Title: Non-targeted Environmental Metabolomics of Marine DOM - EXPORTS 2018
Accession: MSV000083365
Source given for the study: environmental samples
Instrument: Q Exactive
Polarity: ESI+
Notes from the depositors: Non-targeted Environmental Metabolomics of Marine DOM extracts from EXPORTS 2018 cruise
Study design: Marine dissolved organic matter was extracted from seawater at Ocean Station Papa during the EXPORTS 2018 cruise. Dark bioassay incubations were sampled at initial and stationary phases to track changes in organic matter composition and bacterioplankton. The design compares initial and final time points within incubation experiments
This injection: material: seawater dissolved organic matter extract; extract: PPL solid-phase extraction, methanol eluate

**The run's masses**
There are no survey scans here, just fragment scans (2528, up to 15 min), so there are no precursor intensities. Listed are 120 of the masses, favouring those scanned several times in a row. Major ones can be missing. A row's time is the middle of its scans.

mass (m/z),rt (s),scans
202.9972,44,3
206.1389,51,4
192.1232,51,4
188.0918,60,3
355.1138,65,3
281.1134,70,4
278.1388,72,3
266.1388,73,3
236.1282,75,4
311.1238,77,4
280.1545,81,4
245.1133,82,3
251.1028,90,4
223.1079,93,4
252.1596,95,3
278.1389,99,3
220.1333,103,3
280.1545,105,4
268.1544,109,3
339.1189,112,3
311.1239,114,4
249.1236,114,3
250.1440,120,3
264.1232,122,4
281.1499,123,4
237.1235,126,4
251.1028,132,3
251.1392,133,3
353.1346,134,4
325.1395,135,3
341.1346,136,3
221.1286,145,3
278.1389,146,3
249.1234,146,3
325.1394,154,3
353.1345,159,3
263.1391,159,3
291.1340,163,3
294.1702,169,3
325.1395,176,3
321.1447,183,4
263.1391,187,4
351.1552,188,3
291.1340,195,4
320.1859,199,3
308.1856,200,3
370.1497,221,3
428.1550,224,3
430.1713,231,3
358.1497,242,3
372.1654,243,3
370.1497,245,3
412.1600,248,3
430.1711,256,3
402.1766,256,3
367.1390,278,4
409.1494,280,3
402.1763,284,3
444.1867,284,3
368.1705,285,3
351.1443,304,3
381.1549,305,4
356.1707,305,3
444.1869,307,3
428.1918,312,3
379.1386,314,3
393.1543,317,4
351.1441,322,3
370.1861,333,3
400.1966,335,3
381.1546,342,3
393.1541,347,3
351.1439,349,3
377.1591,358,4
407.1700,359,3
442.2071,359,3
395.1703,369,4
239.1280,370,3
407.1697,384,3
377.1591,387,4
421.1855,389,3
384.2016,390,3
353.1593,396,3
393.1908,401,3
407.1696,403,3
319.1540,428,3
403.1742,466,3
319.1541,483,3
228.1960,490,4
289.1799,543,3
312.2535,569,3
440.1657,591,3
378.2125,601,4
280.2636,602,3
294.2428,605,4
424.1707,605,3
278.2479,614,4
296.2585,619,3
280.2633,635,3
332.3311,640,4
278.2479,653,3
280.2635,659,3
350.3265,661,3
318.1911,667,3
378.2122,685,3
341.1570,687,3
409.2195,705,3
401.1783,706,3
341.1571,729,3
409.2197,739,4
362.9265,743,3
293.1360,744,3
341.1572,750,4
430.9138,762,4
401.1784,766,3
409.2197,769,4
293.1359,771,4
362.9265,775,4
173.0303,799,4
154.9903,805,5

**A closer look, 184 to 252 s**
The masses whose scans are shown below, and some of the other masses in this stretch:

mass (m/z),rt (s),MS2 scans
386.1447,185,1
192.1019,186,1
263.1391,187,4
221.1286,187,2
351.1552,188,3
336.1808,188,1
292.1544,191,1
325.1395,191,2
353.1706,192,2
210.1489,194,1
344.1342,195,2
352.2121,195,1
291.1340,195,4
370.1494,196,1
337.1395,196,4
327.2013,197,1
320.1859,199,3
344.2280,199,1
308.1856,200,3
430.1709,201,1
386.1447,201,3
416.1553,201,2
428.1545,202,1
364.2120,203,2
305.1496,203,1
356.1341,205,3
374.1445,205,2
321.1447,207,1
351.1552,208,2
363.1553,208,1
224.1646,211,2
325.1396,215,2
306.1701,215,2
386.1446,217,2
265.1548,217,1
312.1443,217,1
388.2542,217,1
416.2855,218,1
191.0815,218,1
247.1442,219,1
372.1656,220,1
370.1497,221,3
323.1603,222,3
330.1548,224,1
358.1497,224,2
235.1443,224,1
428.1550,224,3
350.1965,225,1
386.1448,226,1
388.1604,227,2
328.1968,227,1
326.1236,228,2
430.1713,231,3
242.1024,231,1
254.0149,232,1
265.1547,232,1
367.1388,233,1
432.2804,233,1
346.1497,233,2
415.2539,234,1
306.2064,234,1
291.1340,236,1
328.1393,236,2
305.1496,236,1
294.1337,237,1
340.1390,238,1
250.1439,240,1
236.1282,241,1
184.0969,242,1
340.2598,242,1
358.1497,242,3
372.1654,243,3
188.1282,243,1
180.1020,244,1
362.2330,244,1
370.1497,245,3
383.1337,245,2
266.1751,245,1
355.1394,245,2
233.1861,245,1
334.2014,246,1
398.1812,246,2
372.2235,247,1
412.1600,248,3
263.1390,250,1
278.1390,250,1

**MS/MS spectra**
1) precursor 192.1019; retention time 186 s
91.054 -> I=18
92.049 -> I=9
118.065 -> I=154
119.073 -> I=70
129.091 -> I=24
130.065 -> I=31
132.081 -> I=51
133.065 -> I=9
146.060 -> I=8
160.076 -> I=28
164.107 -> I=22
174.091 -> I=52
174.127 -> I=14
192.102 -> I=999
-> Ion formula C11H14NO2+; adduct and structure open. Confidence 0.97.
Annotated peaks: m/z 91.054 C7H7+; m/z 92.049 C6H6N+; m/z 118.065 C8H8N+; m/z 119.073 C8H9N+•; m/z 130.065 C9H8N+; m/z 132.081 C9H10N+; m/z 133.065 C9H9O+; m/z 146.060 C9H8NO+; m/z 160.076 C10H10NO+; m/z 164.107 C10H14NO+; m/z 174.091 C11H12NO+; m/z 192.102 C11H14NO2+ (precursor)

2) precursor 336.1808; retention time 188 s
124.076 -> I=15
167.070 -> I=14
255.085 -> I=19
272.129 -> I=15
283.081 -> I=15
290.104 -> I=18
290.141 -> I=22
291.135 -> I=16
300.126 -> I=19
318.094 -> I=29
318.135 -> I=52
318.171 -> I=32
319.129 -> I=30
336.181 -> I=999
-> Ion formula probably C18H26NO5+.

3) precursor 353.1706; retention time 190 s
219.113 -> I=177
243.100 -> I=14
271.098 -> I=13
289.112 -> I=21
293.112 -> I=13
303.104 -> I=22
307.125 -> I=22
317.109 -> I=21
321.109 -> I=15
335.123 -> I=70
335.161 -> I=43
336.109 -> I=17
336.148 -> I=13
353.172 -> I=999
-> Unassigned.

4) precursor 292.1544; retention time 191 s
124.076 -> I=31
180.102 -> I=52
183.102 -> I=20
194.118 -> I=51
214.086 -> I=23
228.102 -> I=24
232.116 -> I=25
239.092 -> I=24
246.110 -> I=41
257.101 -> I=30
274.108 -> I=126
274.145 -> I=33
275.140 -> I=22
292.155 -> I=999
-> Ion C16H22NO4+, likely [M+H]+ of C16H21NO4; structure open.

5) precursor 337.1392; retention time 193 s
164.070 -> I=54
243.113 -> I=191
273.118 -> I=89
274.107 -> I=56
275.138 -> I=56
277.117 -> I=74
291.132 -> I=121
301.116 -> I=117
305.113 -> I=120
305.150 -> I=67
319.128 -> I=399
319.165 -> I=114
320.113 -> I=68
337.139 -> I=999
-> Ion C16H21N2O6+, likely [M+H]+ of C16H20N2O6; structure open. This scan alone may not settle the call. Confidence 0.73.
Annotated peaks: m/z 164.070 C9H10NO2+; m/z 243.113 C14H15N2O2+; m/z 274.107 C15H16NO4+; m/z 305.113 C15H17N2O5+; m/z 319.128 C16H19N2O5+; m/z 320.113 C16H18NO6+; m/z 337.139 C16H21N2O6+ (precursor)

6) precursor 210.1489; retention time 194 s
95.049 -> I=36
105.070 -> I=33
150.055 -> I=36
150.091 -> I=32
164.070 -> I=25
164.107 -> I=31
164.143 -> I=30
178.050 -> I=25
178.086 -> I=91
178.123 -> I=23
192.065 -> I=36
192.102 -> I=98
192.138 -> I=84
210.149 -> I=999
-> Ion formula C12H20NO2+; adduct and structure open. Confidence 1.00.
Annotated peaks: m/z 95.049 C6H7O+; m/z 105.070 C8H9+; m/z 150.091 C9H12NO+; m/z 164.107 C10H14NO+; m/z 164.143 C11H18N+; m/z 178.123 C11H16NO+; m/z 192.138 C12H18NO+; m/z 210.149 C12H20NO2+ (precursor)

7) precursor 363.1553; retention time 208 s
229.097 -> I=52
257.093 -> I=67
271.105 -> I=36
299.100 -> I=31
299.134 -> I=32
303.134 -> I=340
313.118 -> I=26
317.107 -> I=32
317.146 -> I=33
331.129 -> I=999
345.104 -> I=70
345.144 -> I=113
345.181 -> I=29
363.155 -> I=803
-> Ion C18H23N2O6+, likely [M+H]+ of C18H22N2O6; structure open. Confidence 0.95.
Annotated peaks: m/z 229.097 C13H13N2O2+; m/z 257.093 C14H13N2O3+; m/z 303.134 C16H19N2O4+; m/z 331.129 C17H19N2O5+; m/z 345.144 C18H21N2O5+; m/z 363.155 C18H23N2O6+ (precursor)

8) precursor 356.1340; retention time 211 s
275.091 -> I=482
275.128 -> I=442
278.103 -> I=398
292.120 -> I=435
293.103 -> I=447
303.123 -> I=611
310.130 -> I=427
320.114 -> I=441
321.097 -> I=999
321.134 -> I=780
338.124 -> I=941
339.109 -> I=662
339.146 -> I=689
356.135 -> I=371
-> Ion formula C16H22NO8+; adduct and structure open. Confidence 0.94.
Annotated peaks: m/z 275.091 C15H15O5+; m/z 278.103 C14H16NO5+; m/z 321.097 C16H17O7+; m/z 338.124 C16H20NO7+; m/z 339.109 C16H19O8+; m/z 356.135 C16H22NO8+ (precursor)

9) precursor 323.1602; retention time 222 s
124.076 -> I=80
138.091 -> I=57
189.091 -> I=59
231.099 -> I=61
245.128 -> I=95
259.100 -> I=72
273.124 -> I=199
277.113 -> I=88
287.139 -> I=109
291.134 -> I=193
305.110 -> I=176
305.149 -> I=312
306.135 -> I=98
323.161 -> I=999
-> Ion formula probably C16H23N2O5+. Confidence 0.81.
Annotated peaks: m/z 124.076 C7H10NO+; m/z 138.091 C8H12NO+; m/z 189.091 C12H13O2+; m/z 245.128 C14H17N2O2+; m/z 273.124 C15H17N2O3+; m/z 287.139 C16H19N2O3+; m/z 291.134 C15H19N2O4+; m/z 305.149 C16H21N2O4+; m/z 306.135 C16H20NO5+; m/z 323.161 C16H23N2O5+ (precursor)

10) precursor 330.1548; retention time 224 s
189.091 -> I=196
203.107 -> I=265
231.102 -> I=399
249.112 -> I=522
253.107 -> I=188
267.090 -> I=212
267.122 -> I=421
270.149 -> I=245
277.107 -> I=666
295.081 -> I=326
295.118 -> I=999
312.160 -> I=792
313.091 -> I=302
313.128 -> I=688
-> Ion C15H24NO7+, likely [M+NH4]+ of C15H20O7; structure open. Confidence 0.97.
Annotated peaks: m/z 189.091 C12H13O2+; m/z 203.107 C13H15O2+; m/z 231.102 C14H15O3+; m/z 249.112 C14H17O4+; m/z 253.107 C13H17O5+; m/z 267.122 C14H19O5+; m/z 277.107 C15H17O5+; m/z 295.118 C15H19O6+; m/z 313.128 C15H21O7+

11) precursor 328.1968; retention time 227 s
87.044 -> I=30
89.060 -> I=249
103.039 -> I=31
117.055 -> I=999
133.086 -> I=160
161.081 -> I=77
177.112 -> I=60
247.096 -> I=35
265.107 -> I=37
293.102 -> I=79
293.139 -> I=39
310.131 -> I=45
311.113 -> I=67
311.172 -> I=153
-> [M+NH4]+ of C13H26O8; a weak lead is COC(=O)COCCOCCOCCOCCOCCO or something close to it. Confidence 0.52.
Candidates for C13H26O8 [M+NH4]+, with the chance of each: COC(=O)COCCOCCOCCOCCOCCO, p=0.24; other, p=0.76
Annotated peaks: m/z 89.060 C4H9O2+; m/z 117.055 C5H9O3+; m/z 133.086 C6H13O3+; m/z 161.081 C7H13O4+; m/z 177.112 C8H17O4+

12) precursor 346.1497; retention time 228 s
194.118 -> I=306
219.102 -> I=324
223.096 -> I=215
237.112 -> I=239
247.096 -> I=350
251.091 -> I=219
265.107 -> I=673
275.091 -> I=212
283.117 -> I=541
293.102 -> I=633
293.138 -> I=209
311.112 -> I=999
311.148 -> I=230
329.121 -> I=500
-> Ion formula C15H24NO8+; adduct and structure open. Confidence 1.00.
Annotated peaks: m/z 194.118 C11H16NO2+; m/z 219.102 C13H15O3+; m/z 223.096 C12H15O4+; m/z 237.112 C13H17O4+; m/z 247.096 C14H15O4+; m/z 251.091 C13H15O5+; m/z 265.107 C14H17O5+; m/z 275.091 C15H15O5+; m/z 283.117 C14H19O6+; m/z 293.102 C15H17O6+; m/z 311.112 C15H19O7+

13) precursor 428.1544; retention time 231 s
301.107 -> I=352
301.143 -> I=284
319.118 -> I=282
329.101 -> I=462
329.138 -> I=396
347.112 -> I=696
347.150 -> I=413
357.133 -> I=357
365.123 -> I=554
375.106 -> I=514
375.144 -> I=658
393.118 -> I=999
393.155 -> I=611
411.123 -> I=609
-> Ion C19H26NO10+, likely [M+NH4]+ of C19H22O10; structure open. Confidence 0.89.
Annotated peaks: m/z 301.107 C17H17O5+; m/z 301.143 C18H21O4+; m/z 319.118 C17H19O6+; m/z 329.101 C18H17O6+; m/z 347.112 C18H19O7+; m/z 365.123 C18H21O8+; m/z 375.106 C19H19O8+; m/z 393.118 C19H21O9+

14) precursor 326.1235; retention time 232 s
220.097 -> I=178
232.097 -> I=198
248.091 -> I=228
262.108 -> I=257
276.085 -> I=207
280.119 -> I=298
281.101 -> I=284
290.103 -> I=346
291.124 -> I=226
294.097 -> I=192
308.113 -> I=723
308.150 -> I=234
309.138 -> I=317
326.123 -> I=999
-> Ion C15H20NO7+, likely [M+H]+ of C15H19NO7; structure open. Confidence 0.70.
Annotated peaks: m/z 220.097 C12H14NO3+; m/z 232.097 C13H14NO3+; m/z 248.091 C13H14NO4+; m/z 262.108 C14H16NO4+; m/z 280.119 C14H18NO5+; m/z 290.103 C15H16NO5+; m/z 294.097 C14H16NO6+; m/z 308.113 C15H18NO6+; m/z 326.123 C15H20NO7+ (precursor)

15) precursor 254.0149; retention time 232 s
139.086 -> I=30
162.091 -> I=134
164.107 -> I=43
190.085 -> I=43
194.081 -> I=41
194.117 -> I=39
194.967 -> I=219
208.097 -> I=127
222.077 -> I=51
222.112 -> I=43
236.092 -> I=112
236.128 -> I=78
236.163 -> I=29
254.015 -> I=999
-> Not annotated.

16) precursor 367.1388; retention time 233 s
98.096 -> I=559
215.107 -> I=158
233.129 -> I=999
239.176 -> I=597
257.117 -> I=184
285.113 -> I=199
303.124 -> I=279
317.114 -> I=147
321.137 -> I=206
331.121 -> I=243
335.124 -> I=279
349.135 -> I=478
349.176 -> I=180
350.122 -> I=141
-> Ion formula C18H23O8+; adduct and structure open. This scan alone may not settle the call.

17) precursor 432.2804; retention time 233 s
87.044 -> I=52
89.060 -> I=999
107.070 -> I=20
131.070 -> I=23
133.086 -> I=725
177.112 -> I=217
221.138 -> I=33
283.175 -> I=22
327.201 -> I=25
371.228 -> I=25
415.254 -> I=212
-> [M+NH4]+ of C18H38O10, probably Nonaethylene glycol, OCCOCCOCCOCCOCCOCCOCCOCCOCCO. Confidence 0.88. Class: Organooxygen compounds.
Candidates for C18H38O10 [M+NH4]+, with the chance of each: Nonaethylene glycol, OCCOCCOCCOCCOCCOCCOCCOCCOCCO, p=0.88; other, p=0.12
Annotated peaks: m/z 87.044 C4H7O2+; m/z 89.060 C4H9O2+; m/z 133.086 C6H13O3+; m/z 177.112 C8H17O4+; m/z 415.254 C18H39O10+

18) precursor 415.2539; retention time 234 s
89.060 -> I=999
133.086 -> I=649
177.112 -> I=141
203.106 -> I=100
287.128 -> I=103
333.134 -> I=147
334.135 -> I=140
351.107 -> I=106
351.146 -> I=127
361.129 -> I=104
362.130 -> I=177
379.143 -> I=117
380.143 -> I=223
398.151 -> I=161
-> Comes out with scan 17, and together they fit one molecule, C18H38O10, as [M+NH4]+ there and [M+H]+ here. [M+H]+ of C18H38O10, probably Nonaethylene glycol, OCCOCCOCCOCCOCCOCCOCCOCCOCCO. Confidence 0.83.
Candidates for C18H38O10 [M+H]+, with the chance of each: Nonaethylene glycol, OCCOCCOCCOCCOCCOCCOCCOCCOCCO, p=0.83; other, p=0.17
Annotated peaks: m/z 89.060 C4H9O2+; m/z 133.086 C6H13O3+; m/z 177.112 C8H17O4+; m/z 203.106 C13H15O2+

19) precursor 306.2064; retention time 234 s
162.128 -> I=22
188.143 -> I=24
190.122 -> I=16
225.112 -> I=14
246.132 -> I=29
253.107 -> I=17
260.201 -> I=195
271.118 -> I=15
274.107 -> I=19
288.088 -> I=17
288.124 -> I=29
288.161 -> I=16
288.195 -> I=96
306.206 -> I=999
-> Ion C18H28NO3+, likely [M+H]+ of C18H27NO3; structure open. Confidence 0.84.
Annotated peaks: m/z 162.128 C11H16N+; m/z 188.143 C13H18N+; m/z 190.122 C12H16NO+; m/z 260.201 C17H26NO+; m/z 288.195 C18H26NO2+; m/z 306.206 C18H28NO3+ (precursor)

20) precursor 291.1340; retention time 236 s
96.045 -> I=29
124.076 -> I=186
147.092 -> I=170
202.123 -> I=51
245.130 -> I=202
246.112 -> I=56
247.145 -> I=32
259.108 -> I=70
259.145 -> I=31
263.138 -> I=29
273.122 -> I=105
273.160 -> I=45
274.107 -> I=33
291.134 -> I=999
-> Ion formula C15H19N2O4+; adduct and structure open. Confidence 0.99.
Annotated peaks: m/z 96.045 C5H6NO+; m/z 124.076 C7H10NO+; m/z 147.092 C9H11N2+; m/z 202.123 C13H16NO+; m/z 246.112 C14H16NO3+; m/z 247.145 C14H19N2O2+; m/z 259.108 C14H15N2O3+; m/z 263.138 C14H19N2O3+; m/z 274.107 C15H16NO4+; m/z 291.134 C15H19N2O4+ (precursor)

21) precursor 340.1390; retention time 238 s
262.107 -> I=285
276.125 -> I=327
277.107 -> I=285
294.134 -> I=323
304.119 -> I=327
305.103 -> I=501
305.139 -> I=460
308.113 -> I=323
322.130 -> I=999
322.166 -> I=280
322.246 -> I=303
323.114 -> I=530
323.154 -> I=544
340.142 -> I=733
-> Ion formula C16H22NO7+; adduct and structure open. Confidence 1.00.
Annotated peaks: m/z 262.107 C14H16NO4+; m/z 277.107 C15H17O5+; m/z 294.134 C15H20NO5+; m/z 304.119 C16H18NO5+; m/z 305.103 C16H17O6+; m/z 308.113 C15H18NO6+; m/z 322.130 C16H20NO6+; m/z 340.142 C16H22NO7+ (precursor)

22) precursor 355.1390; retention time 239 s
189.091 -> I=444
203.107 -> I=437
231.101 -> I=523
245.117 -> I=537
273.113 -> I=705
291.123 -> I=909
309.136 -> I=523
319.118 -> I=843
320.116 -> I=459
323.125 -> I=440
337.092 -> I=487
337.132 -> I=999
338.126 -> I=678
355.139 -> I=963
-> Ion C17H23O8+, likely [M+H]+ of C17H22O8; structure open. Confidence 0.93.
Annotated peaks: m/z 189.091 C12H13O2+; m/z 203.107 C13H15O2+; m/z 231.101 C14H15O3+; m/z 245.117 C15H17O3+; m/z 273.113 C16H17O4+; m/z 291.123 C16H19O5+; m/z 319.118 C17H19O6+; m/z 355.139 C17H23O8+ (precursor)

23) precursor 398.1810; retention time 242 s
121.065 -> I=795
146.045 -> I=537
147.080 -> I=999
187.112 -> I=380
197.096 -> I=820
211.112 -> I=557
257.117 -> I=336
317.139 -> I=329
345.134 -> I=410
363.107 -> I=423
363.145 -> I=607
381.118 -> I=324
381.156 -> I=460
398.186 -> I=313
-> Ion formula probably C19H28NO8+. Confidence 0.85.
Annotated peaks: m/z 121.065 C8H9O+; m/z 147.080 C10H11O+; m/z 187.112 C13H15O+; m/z 197.096 C14H13O+; m/z 211.112 C15H15O+; m/z 257.117 C16H17O3+; m/z 317.139 C18H21O5+; m/z 345.134 C19H21O6+; m/z 363.145 C19H23O7+; m/z 381.156 C19H25O8+; m/z 398.186 C19H28NO8+ (precursor)

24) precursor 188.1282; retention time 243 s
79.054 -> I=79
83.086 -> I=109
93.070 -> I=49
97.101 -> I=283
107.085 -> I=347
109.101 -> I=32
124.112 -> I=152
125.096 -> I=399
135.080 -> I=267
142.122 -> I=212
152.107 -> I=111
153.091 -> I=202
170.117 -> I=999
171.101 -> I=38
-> Ion C9H18NO3+, likely [M+H]+ of C9H17NO3; structure open. Confidence 0.98. Class: Fatty Acyls.
Candidates for C9H17NO3 [M+H]+, with the chance of each: 9-amino-9-oxononanoic acid, NC(=O)CCCCCCCC(=O)O, p=0.33; 8-amino-7-oxononanoic acid, CC(N)C(=O)CCCCCC(=O)O, p=0.07; 8-amino-2-methyl-8-oxooctanoic acid, CC(CCCCCC(N)=O)C(=O)O, p=0.05; other, p=0.55
Annotated peaks: m/z 79.054 C6H7+; m/z 83.086 C6H11+; m/z 93.070 C7H9+; m/z 97.101 C7H13+; m/z 107.085 C8H11+; m/z 124.112 C8H14N+; m/z 125.096 C8H13O+; m/z 135.080 C9H11O+; m/z 142.122 C8H16NO+; m/z 152.107 C9H14NO+; m/z 153.091 C9H13O2+; m/z 170.117 C9H16NO2+

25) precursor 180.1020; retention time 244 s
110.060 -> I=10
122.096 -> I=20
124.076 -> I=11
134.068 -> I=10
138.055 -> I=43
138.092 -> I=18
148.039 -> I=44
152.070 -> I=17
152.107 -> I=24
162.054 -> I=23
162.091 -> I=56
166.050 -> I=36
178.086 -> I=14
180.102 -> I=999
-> Ion formula C10H14NO2+; adduct and structure open. Confidence 0.98.
Annotated peaks: m/z 110.060 C6H8NO+; m/z 122.096 C8H12N+; m/z 124.076 C7H10NO+; m/z 138.055 C7H8NO2+; m/z 138.092 C8H12NO+; m/z 152.070 C8H10NO2+; m/z 152.107 C9H14NO+; m/z 162.091 C10H12NO+; m/z 180.102 C10H14NO2+ (precursor)

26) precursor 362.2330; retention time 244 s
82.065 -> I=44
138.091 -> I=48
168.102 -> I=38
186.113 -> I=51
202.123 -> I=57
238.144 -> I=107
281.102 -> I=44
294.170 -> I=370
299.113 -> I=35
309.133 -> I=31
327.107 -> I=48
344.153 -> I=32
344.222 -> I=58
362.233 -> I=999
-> Ion C21H32NO4+, likely [M+H]+ of C21H31NO4; structure open. Confidence 0.80.
Annotated peaks: m/z 82.065 C5H8N+; m/z 138.091 C8H12NO+; m/z 168.102 C9H14NO2+; m/z 186.113 C9H16NO3+; m/z 202.123 C13H16NO+; m/z 238.144 C13H20NO3+; m/z 294.170 C16H24NO4+; m/z 344.222 C21H30NO3+; m/z 362.233 C21H32NO4+ (precursor)

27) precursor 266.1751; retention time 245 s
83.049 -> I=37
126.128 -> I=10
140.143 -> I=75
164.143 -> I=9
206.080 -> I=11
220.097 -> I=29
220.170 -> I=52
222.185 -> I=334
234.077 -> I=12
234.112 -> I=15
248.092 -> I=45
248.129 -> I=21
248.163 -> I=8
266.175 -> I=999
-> Ion formula C15H24NO3+; adduct and structure open. Confidence 0.99.
Annotated peaks: m/z 83.049 C5H7O+; m/z 140.143 C9H18N+; m/z 220.170 C14H22NO+; m/z 222.185 C14H24NO+; m/z 266.175 C15H24NO3+ (precursor)

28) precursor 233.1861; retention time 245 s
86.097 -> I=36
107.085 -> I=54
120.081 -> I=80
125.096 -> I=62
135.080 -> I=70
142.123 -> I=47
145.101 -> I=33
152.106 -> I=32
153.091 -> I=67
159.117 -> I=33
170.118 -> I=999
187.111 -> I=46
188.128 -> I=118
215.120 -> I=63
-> Ion C11H25N2O3+, likely [M+NH4]+ of C11H21NO3; structure open. Confidence 0.84.
Candidates for C11H21NO3 [M+NH4]+, with the chance of each: ethyl 9-amino-9-oxononanoate, CCOC(=O)CCCCCCCC(N)=O, p=0.11; other, p=0.89
Annotated peaks: m/z 107.085 C8H11+; m/z 120.081 C8H10N+; m/z 125.096 C8H13O+; m/z 142.123 C8H16NO+; m/z 170.118 C9H16NO2+; m/z 188.128 C9H18NO3+

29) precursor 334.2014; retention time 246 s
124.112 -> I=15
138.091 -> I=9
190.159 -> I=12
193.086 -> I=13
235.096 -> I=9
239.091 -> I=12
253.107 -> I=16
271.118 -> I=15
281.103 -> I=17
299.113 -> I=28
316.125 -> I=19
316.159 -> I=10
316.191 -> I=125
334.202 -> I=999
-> Ion C19H28NO4+, likely [M+H]+ of C19H27NO4; structure open. Confidence 0.76.
Candidates for C19H27NO4 [M+H]+, with the chance of each: Drotebanol, COc1ccc2c(c1OC)C13CCN(C)C(C2)C1(O)CCC(O)C3, p=0.09; C=C1CC(O)C2C(OC(=O)C2N2CCCCC2)C2C(C)C(=O)CC12, p=0.04; other, p=0.87
Annotated peaks: m/z 124.112 C8H14N+; m/z 138.091 C8H12NO+; m/z 190.159 C13H20N+; m/z 193.086 C11H13O3+; m/z 235.096 C13H15O4+; m/z 316.191 C19H26NO3+; m/z 334.202 C19H28NO4+ (precursor)

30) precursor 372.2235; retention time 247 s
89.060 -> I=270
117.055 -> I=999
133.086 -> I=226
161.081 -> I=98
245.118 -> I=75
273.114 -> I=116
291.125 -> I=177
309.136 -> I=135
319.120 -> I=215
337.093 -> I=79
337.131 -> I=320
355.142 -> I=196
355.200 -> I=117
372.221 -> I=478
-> [M+NH4]+ of C15H30O9; best candidate, uncertain: COC(=O)COCCOCCOCCOCCOCCOCCO. Confidence 0.64. Class: Carboxylic acids and derivatives. This scan alone may not settle the call.
Candidates for C15H30O9 [M+NH4]+, with the chance of each: COC(=O)COCCOCCOCCOCCOCCOCCO, p=0.64; O=C(O)CCOCCOCCOCCOCCOCCOCCO, p=0.04; other, p=0.32
Annotated peaks: m/z 89.060 C4H9O2+; m/z 117.055 C5H9O3+; m/z 133.086 C6H13O3+; m/z 161.081 C7H13O4+; m/z 372.221 C15H34NO9+ (precursor)

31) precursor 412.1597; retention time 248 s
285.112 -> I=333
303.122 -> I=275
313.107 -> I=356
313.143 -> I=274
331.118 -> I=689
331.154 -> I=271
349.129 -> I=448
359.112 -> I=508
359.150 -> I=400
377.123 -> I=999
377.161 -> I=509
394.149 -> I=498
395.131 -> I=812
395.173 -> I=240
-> Ion formula C19H26NO9+; adduct and structure open. Confidence 0.99.
Annotated peaks: m/z 285.112 C17H17O4+; m/z 303.122 C17H19O5+; m/z 313.107 C18H17O5+; m/z 331.118 C18H19O6+; m/z 349.129 C18H21O7+; m/z 359.112 C19H19O7+; m/z 377.123 C19H21O8+; m/z 394.149 C19H24NO8+

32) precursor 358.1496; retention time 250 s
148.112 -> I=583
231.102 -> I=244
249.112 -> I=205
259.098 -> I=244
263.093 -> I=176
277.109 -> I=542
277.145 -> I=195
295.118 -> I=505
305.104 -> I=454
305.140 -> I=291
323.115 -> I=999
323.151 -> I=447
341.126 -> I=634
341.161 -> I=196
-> Ion formula C16H24NO8+; adduct and structure open. This scan alone may not settle the call.

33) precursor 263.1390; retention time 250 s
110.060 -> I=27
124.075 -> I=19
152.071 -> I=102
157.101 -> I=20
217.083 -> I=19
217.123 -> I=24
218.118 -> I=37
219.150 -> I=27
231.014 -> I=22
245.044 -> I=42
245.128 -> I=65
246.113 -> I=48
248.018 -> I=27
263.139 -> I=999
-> Ion formula probably C14H19N2O3+. This scan alone may not settle the call. Confidence 0.80.
Annotated peaks: m/z 110.060 C6H8NO+; m/z 124.075 C7H10NO+; m/z 152.071 C8H10NO2+; m/z 157.101 C12H13+; m/z 218.118 C13H16NO2+; m/z 219.150 C13H19N2O+; m/z 245.128 C14H17N2O2+; m/z 246.113 C14H16NO3+; m/z 263.139 C14H19N2O3+ (precursor)

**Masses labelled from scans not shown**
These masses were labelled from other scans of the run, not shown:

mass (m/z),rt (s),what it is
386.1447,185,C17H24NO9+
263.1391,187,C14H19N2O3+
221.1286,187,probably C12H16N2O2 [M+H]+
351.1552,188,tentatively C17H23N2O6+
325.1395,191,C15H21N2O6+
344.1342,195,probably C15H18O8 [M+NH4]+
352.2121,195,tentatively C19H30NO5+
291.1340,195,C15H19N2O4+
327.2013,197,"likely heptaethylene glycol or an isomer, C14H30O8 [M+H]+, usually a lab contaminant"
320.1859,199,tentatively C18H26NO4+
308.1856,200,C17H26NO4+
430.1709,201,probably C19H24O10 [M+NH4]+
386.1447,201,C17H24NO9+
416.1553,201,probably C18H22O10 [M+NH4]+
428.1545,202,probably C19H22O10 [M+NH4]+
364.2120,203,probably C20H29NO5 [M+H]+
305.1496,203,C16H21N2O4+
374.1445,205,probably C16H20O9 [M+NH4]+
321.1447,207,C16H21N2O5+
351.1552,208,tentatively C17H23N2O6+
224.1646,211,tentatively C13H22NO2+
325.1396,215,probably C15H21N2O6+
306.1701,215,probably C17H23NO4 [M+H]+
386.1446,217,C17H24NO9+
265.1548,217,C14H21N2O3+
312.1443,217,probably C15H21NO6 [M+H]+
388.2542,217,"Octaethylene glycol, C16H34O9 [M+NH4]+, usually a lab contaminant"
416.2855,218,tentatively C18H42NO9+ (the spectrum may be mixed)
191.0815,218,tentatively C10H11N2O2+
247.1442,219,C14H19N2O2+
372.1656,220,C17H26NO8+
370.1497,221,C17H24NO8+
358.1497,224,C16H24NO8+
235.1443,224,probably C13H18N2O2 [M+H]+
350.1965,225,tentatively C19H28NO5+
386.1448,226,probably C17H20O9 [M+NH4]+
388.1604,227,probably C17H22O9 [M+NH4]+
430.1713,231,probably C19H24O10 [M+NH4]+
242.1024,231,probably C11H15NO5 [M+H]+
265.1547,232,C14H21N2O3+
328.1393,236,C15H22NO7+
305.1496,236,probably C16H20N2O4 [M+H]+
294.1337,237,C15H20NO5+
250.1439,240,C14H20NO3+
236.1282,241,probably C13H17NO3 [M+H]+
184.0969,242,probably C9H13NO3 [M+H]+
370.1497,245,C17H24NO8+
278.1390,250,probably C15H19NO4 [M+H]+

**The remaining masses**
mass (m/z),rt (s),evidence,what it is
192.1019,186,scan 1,C11H14NO2+
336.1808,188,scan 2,tentatively C18H26NO5+
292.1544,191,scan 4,probably C16H21NO4 [M+H]+
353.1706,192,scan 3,unknown
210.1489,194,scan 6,C12H20NO2+
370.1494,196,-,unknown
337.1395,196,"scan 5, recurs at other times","probably C16H20N2O6 [M+H]+ (perhaps background, or a peak's tail)"
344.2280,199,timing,"probably [M+NH4]+ of the molecule that gives 327.2013 (likely heptaethylene glycol or an isomer), usually a lab contaminant"
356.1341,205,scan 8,C16H22NO8+
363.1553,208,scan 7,probably C18H22N2O6 [M+H]+
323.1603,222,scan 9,tentatively C16H23N2O5+
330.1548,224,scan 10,probably C15H20O7 [M+NH4]+
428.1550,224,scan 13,probably C19H22O10 [M+NH4]+
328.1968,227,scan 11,"tentatively COC(=O)COCCOCCOCCOCCOCCO or an isomer, C13H26O8 [M+NH4]+, usually a lab contaminant"
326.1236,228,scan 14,probably C15H19NO7 [M+H]+
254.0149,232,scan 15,unknown
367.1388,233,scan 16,probably C18H23O8+
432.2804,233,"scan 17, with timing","probably [M+NH4]+ of the molecule that gives 415.2539 (likely Nonaethylene glycol), usually a lab contaminant"
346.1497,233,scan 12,C15H24NO8+
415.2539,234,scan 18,"likely Nonaethylene glycol, C18H38O10 [M+H]+, usually a lab contaminant"
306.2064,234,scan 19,probably C18H27NO3 [M+H]+
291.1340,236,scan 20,C15H19N2O4+
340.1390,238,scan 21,C16H22NO7+
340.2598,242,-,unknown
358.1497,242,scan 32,probably C16H24NO8+
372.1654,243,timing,probably [M+NH4]+ of the molecule that gives 355.1394 (C17H22O8)
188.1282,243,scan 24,probably C9H17NO3 [M+H]+
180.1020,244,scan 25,C10H14NO2+
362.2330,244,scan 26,probably C21H31NO4 [M+H]+
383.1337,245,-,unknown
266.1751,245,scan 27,C15H24NO3+
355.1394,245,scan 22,probably C17H22O8 [M+H]+
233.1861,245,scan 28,probably C11H21NO3 [M+NH4]+
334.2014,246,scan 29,probably C19H27NO4 [M+H]+
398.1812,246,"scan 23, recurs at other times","tentatively C19H28NO8+ (perhaps background, or a peak's tail)"
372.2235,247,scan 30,"tentatively COC(=O)COCCOCCOCCOCCOCCOCCO, C15H30O9 [M+NH4]+, usually a lab contaminant"
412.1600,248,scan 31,C19H26NO9+
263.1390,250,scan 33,tentatively C14H19N2O3+

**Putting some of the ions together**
- At 197 s, 2 masses probably come from one molecule, likely heptaethylene glycol or an isomer (C14H30O8), usually a lab contaminant: 327.2013 [M+H]+ and 344.2280 [M+NH4]+.
- At 234 s, 2 masses probably come from one molecule, likely Nonaethylene glycol (C18H38O10), usually a lab contaminant: 415.2539 [M+H]+ and 432.2804 [M+NH4]+.
- At 245 s, 2 masses probably come from one molecule, C17H22O8: 355.1394 [M+H]+ and 372.1654 [M+NH4]+.